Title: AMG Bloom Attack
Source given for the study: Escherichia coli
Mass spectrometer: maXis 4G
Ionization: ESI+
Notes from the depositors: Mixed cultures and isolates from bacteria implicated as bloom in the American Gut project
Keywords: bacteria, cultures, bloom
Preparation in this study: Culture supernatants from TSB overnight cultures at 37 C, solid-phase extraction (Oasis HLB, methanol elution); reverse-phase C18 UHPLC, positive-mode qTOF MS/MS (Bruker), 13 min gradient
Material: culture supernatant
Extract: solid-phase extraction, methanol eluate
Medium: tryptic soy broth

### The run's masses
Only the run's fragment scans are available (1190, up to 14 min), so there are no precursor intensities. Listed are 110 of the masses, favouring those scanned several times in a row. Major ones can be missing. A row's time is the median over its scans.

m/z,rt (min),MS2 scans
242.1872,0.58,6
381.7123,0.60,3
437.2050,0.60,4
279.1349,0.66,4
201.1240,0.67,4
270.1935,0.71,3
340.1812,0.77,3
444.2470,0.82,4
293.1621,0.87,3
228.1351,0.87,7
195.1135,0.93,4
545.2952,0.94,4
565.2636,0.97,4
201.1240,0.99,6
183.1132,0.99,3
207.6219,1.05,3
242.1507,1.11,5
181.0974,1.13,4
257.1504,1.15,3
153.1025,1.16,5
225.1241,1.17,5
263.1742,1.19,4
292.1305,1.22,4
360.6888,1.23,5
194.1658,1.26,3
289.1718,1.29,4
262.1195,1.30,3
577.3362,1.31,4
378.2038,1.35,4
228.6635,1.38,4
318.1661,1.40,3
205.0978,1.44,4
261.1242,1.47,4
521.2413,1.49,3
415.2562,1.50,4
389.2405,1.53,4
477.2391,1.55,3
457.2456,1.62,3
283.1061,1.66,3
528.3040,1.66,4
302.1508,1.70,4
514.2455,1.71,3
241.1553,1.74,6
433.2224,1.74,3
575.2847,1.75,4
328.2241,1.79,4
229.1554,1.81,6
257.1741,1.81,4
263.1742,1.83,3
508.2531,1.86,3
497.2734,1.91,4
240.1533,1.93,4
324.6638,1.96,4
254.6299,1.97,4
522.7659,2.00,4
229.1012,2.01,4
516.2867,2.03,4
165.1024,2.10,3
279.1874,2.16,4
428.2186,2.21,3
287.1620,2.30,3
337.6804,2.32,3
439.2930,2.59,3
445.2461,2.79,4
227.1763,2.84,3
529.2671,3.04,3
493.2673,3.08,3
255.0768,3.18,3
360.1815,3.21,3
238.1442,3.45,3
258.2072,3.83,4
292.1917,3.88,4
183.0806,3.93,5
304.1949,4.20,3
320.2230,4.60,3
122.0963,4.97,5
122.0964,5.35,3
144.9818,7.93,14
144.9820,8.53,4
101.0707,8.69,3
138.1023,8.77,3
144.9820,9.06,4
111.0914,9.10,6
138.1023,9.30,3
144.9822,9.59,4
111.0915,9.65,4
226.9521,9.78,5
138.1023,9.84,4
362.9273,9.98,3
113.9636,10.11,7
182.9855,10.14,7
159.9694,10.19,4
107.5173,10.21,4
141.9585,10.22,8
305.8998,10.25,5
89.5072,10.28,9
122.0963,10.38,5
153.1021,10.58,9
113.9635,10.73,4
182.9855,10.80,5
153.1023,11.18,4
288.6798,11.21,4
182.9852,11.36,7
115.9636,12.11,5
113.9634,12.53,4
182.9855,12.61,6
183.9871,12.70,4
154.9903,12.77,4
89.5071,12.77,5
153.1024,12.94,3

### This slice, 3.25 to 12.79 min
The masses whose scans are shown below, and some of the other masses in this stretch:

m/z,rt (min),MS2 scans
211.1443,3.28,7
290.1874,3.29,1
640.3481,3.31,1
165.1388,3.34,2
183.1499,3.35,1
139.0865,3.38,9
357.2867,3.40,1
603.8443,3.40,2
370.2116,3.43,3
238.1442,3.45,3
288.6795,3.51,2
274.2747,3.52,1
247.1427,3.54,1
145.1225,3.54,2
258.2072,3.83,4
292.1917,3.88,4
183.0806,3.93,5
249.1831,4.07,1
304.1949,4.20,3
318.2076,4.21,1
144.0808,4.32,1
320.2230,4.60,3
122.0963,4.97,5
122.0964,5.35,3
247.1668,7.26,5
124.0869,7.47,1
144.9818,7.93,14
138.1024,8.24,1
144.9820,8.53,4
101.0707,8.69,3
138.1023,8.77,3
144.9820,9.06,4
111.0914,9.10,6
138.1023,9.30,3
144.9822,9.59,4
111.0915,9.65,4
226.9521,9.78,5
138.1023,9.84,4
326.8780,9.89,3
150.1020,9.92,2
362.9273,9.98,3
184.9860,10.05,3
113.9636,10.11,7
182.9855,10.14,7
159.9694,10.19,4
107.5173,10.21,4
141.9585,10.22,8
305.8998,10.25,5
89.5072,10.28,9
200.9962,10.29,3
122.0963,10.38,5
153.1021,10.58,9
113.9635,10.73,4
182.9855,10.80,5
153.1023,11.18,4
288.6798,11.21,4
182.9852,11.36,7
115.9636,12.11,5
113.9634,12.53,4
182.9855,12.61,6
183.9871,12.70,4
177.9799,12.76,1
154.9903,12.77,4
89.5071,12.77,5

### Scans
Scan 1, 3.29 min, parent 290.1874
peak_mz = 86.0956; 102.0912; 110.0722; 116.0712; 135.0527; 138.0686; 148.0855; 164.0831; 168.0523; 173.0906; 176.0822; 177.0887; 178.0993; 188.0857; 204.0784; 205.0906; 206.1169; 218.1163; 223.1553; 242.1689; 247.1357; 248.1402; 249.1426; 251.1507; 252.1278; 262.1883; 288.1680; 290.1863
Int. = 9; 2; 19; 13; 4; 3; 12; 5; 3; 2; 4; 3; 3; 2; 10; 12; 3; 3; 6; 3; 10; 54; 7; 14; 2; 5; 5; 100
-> Ion formula probably C16H24N3O2+. Confidence 0.51.
Peak assignments:
- 86.0956 C5H12N+
- 102.0912 C5H12NO+ loss of C11H12N2O
- 110.0722 C5H8N3+ loss of C11H16O2
- 116.0712 C5H10NO2+ loss of C11H14N2
- 148.0855 C8H10N3+ loss of C8H14O2
- 176.0822 C9H10N3O+ loss of C7H14O
- 204.0784 C10H10N3O2+ loss of C6H14
- 206.1169 C12H16NO2+ loss of C4H8N2
- 218.1163 C13H16NO2+ loss of C3H8N2
- 248.1402 C13H18N3O2+ loss of C3H6
- 290.1863 C16H24N3O2+ precursor

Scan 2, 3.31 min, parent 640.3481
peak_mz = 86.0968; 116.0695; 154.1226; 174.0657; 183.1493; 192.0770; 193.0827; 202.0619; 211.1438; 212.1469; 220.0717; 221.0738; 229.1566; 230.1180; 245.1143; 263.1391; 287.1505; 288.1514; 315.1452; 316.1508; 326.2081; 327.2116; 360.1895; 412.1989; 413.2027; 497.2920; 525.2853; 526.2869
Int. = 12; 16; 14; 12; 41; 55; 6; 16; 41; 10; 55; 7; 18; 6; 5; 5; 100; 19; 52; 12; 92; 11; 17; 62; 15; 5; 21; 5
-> Likely formula C32H45N7O7 ([M+H]+, ion C32H46N7O7+). Confidence 0.80. Likely class: Carboxylic acids and derivatives.
Peak assignments:
- 86.0968 C5H12N+
- 154.1226 C9H16NO+
- 174.0657 C9H8N3O+
- 183.1493 C10H19N2O+
- 192.0770 C9H10N3O2+
- 202.0619 C10H8N3O2+
- 211.1438 C11H19N2O2+
- 220.0717 C10H10N3O3+
- 230.1180 C14H16NO2+
- 263.1391 C14H19N2O3+
- 412.1989 C21H26N5O4+

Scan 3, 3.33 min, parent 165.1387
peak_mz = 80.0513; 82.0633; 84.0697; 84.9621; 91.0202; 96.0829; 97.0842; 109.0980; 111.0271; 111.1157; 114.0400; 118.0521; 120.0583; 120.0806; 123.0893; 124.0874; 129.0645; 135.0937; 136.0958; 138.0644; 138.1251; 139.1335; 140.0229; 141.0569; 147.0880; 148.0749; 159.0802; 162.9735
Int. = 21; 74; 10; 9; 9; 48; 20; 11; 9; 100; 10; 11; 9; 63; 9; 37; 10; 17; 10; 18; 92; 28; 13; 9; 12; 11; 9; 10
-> Ion formula probably C10H17N2+. Some main peaks are unassigned, so the spectrum may be mixed.

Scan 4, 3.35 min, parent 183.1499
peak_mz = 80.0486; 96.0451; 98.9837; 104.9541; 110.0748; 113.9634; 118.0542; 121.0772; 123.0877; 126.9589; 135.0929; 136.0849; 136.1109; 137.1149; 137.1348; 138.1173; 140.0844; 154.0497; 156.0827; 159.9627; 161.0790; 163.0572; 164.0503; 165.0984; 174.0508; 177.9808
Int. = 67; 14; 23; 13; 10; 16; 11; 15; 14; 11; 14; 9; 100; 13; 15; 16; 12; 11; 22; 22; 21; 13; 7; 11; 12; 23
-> Ion formula probably C10H19N2O+. Another ion of the same compound would help confirm this.

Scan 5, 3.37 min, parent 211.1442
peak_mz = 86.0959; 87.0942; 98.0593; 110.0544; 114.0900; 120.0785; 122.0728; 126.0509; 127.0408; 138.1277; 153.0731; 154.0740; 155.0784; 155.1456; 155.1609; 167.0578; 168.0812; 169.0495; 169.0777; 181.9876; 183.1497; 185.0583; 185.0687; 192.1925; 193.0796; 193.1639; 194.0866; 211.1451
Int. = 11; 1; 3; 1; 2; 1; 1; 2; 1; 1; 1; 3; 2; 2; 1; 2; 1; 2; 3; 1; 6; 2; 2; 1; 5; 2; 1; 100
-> Ion formula probably C11H19N2O2+.

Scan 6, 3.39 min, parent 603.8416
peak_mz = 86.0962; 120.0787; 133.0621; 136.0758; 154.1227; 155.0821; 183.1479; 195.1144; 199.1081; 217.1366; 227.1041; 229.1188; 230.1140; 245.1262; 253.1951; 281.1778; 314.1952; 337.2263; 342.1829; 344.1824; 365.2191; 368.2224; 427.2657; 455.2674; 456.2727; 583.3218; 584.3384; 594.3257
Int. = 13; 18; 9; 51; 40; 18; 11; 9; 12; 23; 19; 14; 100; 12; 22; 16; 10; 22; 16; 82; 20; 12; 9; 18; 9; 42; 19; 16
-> Fragments with one fitting formula: 86.0962 C5H12N+. Formula: undetermined. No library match.

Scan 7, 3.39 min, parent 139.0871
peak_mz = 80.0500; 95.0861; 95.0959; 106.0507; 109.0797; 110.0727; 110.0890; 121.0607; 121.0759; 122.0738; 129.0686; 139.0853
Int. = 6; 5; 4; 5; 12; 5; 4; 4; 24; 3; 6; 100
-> Likely formula C7H10N2O ([M+H]+, ion C7H11N2O+).

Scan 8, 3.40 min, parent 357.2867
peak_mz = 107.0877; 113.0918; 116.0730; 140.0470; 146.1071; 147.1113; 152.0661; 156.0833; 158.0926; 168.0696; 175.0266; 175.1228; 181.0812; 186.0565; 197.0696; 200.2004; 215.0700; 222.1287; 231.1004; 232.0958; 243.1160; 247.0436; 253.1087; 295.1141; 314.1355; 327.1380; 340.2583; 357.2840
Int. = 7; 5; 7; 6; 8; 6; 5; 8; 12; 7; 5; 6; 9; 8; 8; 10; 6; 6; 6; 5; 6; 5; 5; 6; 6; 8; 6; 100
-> Ion formula probably C18H37N4O3+. A better scan would help confirm this.

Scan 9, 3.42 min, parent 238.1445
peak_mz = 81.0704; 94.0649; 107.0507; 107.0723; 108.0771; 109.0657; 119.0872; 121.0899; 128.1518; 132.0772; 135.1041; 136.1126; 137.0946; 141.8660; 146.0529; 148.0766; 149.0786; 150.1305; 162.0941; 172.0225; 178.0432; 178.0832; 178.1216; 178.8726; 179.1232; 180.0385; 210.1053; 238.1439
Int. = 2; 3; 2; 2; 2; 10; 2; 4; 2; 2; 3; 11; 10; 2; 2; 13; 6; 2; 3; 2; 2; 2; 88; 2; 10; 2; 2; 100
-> Likely formula C13H19NO3 ([M+H]+, ion C13H20NO3+). Confidence 0.83.
Peak assignments:
- 109.0657 C7H9O+ loss of C6H11NO2
- 136.1126 C9H14N+ loss of C4H6O3
- 137.0946 C9H13O+ loss of C4H7NO2
- 148.0766 C9H10NO+ loss of C4H10O2
- 178.1216 C11H16NO+ loss of C2H4O2
- 238.1439 C13H20NO3+ precursor

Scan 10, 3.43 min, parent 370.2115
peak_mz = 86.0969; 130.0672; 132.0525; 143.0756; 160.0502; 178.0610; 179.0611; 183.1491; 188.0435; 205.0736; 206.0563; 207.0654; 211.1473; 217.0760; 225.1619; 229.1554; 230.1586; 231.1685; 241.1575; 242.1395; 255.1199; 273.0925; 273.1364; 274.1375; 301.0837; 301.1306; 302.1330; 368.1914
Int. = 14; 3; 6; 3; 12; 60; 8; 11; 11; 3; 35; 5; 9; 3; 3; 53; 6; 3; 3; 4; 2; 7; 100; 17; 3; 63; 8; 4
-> Ion formula probably C21H28N3O3+. Another ion of the same compound would help confirm this. Confidence 0.54.
Peak assignments:
- 86.0969 C5H12N+
- 160.0502 C8H6N3O+
- 178.0610 C8H8N3O2+ loss of C13H20O
- 179.0611 C12H7N2+ loss of C9H21NO3
- 183.1491 C10H19N2O+ loss of C11H9NO2
- 188.0435 C9H6N3O2+ loss of C12H22O
- 206.0563 C9H8N3O3+ loss of C12H20
- 211.1473 C16H19+ loss of C5H9N3O3
- 229.1554 C11H21N2O3+ loss of C10H7N

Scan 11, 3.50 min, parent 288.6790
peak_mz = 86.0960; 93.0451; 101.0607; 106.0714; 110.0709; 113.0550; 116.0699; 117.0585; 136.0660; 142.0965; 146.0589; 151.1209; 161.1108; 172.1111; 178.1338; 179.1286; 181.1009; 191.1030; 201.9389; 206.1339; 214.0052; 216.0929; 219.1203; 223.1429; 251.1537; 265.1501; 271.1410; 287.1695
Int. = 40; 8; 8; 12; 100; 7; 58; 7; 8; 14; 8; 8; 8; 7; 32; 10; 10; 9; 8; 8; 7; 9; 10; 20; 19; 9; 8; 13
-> Fragments with one fitting formula: 86.0960 C5H12N+. Formula: undetermined. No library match.

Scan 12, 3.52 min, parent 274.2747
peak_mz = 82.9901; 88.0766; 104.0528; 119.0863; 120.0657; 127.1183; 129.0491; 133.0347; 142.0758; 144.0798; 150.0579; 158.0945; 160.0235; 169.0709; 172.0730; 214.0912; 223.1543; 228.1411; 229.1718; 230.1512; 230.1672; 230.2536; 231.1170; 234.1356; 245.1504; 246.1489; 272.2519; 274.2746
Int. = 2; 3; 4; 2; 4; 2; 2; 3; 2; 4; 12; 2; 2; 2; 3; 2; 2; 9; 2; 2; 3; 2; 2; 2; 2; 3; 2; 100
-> Ion formula probably C16H36NO2+.

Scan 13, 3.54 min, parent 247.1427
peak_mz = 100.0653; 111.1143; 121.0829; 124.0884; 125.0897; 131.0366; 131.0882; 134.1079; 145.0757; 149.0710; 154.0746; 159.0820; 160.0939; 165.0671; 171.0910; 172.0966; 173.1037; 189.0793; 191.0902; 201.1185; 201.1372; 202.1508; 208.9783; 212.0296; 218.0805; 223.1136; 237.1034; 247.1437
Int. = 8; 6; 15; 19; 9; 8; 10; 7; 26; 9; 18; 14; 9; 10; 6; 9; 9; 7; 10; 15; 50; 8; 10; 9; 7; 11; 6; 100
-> Ion formula probably C14H19N2O2+. A better scan would help confirm this. Confidence 0.76.
Peak assignments:
- 145.0757 C9H9N2+ loss of C5H10O2
- 149.0710 C8H9N2O+ loss of C6H10O
- 159.0820 C11H11O+ loss of C3H8N2O
- 165.0671 C8H9N2O2+ loss of C6H10
- 171.0910 C11H11N2+ loss of C3H8O2
- 201.1372 C13H17N2+ loss of CH2O2
- 247.1437 C14H19N2O2+ precursor

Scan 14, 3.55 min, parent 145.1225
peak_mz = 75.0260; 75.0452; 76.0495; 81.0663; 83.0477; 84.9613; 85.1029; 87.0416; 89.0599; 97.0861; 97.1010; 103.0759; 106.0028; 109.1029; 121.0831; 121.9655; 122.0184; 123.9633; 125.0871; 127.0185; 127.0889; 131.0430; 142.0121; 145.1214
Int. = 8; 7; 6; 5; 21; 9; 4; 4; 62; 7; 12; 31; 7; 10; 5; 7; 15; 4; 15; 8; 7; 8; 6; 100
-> Likely formula C8H16O2 ([M+H]+, ion C8H17O2+). Confidence 0.91.
Possible structures for C8H16O2 [M+H]+ (probability):
- octanoate, CCCCCCCC(=O)O 0.38
- Hexyl acetate, CCCCCCOC(C)=O 0.13
- Methyl heptanoate, CCCCCCC(=O)OC 0.08
- something else 0.41
Peak assignments:
- 75.0452 C3H7O2+ loss of C5H10
- 83.0477 C5H7O+
- 97.1010 C7H13+ loss of CH4O2
- 103.0759 C5H11O2+ loss of C3H6
- 145.1214 C8H17O2+ precursor

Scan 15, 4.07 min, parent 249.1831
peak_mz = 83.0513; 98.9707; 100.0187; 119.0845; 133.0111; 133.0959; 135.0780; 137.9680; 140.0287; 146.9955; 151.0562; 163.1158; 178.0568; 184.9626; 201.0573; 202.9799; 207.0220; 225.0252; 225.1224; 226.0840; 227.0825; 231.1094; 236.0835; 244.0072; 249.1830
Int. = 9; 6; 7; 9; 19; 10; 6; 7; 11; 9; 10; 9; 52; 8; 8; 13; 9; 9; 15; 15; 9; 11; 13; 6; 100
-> Ion formula C14H26NaO2+; adduct and structure open. Another ion of the same compound would help confirm this. Some main peaks are unassigned, so the spectrum may be mixed.

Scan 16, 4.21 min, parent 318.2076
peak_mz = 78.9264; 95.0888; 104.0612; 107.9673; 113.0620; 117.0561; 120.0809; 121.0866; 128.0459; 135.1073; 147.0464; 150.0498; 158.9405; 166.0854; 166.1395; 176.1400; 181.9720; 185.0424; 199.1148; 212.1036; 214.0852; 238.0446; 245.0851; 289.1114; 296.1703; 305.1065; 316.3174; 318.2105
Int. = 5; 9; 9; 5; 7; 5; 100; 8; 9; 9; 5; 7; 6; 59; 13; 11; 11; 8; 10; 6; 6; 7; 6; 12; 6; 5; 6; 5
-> Ion formula C19H28NO3+; adduct and structure open. Confidence 0.98. Likely class: Carboxylic acids and derivatives.
Peak assignments:
- 117.0561 C5H9O3+
- 120.0809 C8H10N+ loss of C11H18O3
- 166.0854 C9H12NO2+ loss of C10H16O

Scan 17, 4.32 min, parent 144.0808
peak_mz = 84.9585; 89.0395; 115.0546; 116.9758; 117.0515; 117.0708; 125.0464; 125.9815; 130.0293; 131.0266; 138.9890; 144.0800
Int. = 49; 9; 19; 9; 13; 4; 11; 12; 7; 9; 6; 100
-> Ion formula probably C10H10N+. A better scan would help confirm this.

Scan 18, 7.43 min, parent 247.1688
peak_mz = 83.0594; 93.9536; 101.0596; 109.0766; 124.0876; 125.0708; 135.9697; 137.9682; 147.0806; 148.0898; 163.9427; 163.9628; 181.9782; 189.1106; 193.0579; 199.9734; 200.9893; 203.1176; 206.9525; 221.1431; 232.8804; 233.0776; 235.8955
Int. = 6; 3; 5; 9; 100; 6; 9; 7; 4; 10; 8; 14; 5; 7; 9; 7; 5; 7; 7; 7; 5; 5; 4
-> Ion formula probably C12H19N6+. A better scan would help confirm this. Confidence 0.90.
Peak assignments:
- 83.0594 C4H7N2+ loss of C8H12N4
- 109.0766 C6H9N2+ loss of C6H10N4
- 124.0876 C6H10N3+ loss of C6H9N3

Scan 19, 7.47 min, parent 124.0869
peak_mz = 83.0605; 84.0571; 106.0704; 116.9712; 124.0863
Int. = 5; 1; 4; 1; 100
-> Ion formula C6H10N3+; adduct and structure open. Confidence 0.98.
Peak assignments:
- 83.0605 C4H7N2+ loss of C2H3N
- 84.0571 C3H6N3+ loss of C3H4
- 124.0863 C6H10N3+ precursor

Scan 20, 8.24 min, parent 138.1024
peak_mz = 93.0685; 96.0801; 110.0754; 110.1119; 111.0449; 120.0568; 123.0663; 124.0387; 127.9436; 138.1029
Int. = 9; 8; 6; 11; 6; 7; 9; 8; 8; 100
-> Ion formula probably C7H12N3+. A better scan would help confirm this.

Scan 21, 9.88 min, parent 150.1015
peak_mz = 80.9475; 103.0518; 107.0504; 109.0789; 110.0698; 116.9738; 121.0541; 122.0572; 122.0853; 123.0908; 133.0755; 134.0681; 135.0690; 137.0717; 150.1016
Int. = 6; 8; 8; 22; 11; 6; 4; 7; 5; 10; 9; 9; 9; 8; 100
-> Ion formula probably C8H12N3+. A better scan would help confirm this.

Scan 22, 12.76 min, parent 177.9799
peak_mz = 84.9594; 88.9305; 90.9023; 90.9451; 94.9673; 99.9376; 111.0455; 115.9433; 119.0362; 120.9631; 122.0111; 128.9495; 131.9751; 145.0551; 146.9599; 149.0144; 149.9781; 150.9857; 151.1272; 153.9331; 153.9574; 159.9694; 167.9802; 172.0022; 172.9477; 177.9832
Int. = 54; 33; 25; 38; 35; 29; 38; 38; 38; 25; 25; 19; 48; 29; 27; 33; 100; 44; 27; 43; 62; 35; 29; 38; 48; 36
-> Mass differences fit H2O to 159.9694, CH2O2 to 131.9751. Formula: undetermined. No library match.

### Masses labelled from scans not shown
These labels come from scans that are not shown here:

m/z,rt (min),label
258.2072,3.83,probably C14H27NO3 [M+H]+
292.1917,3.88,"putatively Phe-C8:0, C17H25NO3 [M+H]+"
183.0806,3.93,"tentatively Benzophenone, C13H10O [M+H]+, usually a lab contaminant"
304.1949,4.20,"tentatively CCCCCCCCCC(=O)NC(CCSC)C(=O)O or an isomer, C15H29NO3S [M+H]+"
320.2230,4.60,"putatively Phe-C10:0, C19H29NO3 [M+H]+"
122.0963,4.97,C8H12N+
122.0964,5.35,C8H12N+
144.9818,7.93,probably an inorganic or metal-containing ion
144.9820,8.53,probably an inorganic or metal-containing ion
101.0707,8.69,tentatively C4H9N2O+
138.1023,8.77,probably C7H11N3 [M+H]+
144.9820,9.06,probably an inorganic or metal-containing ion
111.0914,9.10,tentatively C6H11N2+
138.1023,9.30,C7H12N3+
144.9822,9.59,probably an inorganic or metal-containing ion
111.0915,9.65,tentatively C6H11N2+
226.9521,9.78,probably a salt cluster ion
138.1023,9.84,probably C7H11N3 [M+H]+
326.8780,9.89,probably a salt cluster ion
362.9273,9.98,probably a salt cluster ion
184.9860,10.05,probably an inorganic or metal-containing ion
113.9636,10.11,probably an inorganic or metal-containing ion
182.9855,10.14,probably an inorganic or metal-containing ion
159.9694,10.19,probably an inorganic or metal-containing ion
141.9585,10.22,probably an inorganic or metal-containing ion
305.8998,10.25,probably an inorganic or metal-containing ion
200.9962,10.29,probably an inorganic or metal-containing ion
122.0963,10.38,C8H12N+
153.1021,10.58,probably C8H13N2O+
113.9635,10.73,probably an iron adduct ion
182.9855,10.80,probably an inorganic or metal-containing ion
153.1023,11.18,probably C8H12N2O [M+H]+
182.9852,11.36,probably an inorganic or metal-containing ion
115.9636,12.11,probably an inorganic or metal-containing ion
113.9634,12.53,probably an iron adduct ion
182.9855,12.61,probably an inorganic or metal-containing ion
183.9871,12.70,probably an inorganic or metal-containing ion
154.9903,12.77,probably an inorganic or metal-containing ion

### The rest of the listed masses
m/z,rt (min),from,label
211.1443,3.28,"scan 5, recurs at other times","tentatively C11H19N2O2+ (perhaps background, or a peak's tail)"
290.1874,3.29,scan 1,tentatively C16H24N3O2+
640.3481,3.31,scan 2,probably C32H45N7O7 [M+H]+
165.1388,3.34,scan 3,tentatively C10H17N2+ (the spectrum may be mixed)
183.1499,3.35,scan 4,tentatively C10H19N2O+
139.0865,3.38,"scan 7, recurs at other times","probably C7H10N2O [M+H]+ (perhaps background, or a peak's tail)"
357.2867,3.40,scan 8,tentatively C18H37N4O3+
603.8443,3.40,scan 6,unknown
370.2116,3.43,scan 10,tentatively C21H28N3O3+
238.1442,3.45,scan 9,probably C13H19NO3 [M+H]+
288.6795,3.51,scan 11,unknown
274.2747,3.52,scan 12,tentatively C16H36NO2+
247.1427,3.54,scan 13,tentatively C14H19N2O2+
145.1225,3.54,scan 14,probably C8H16O2 [M+H]+
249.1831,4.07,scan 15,probably C14H26NaO2+ (the spectrum may be mixed)
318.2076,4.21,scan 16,C19H28NO3+
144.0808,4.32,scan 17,tentatively C10H10N+
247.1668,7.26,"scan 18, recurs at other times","tentatively C12H19N6+ (perhaps background, or a peak's tail)"
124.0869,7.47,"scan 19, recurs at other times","C6H10N3+ (perhaps background, or a peak's tail)"
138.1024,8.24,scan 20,tentatively C7H12N3+
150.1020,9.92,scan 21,tentatively C8H12N3+
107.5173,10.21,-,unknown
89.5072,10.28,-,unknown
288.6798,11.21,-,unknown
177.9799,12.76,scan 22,unknown
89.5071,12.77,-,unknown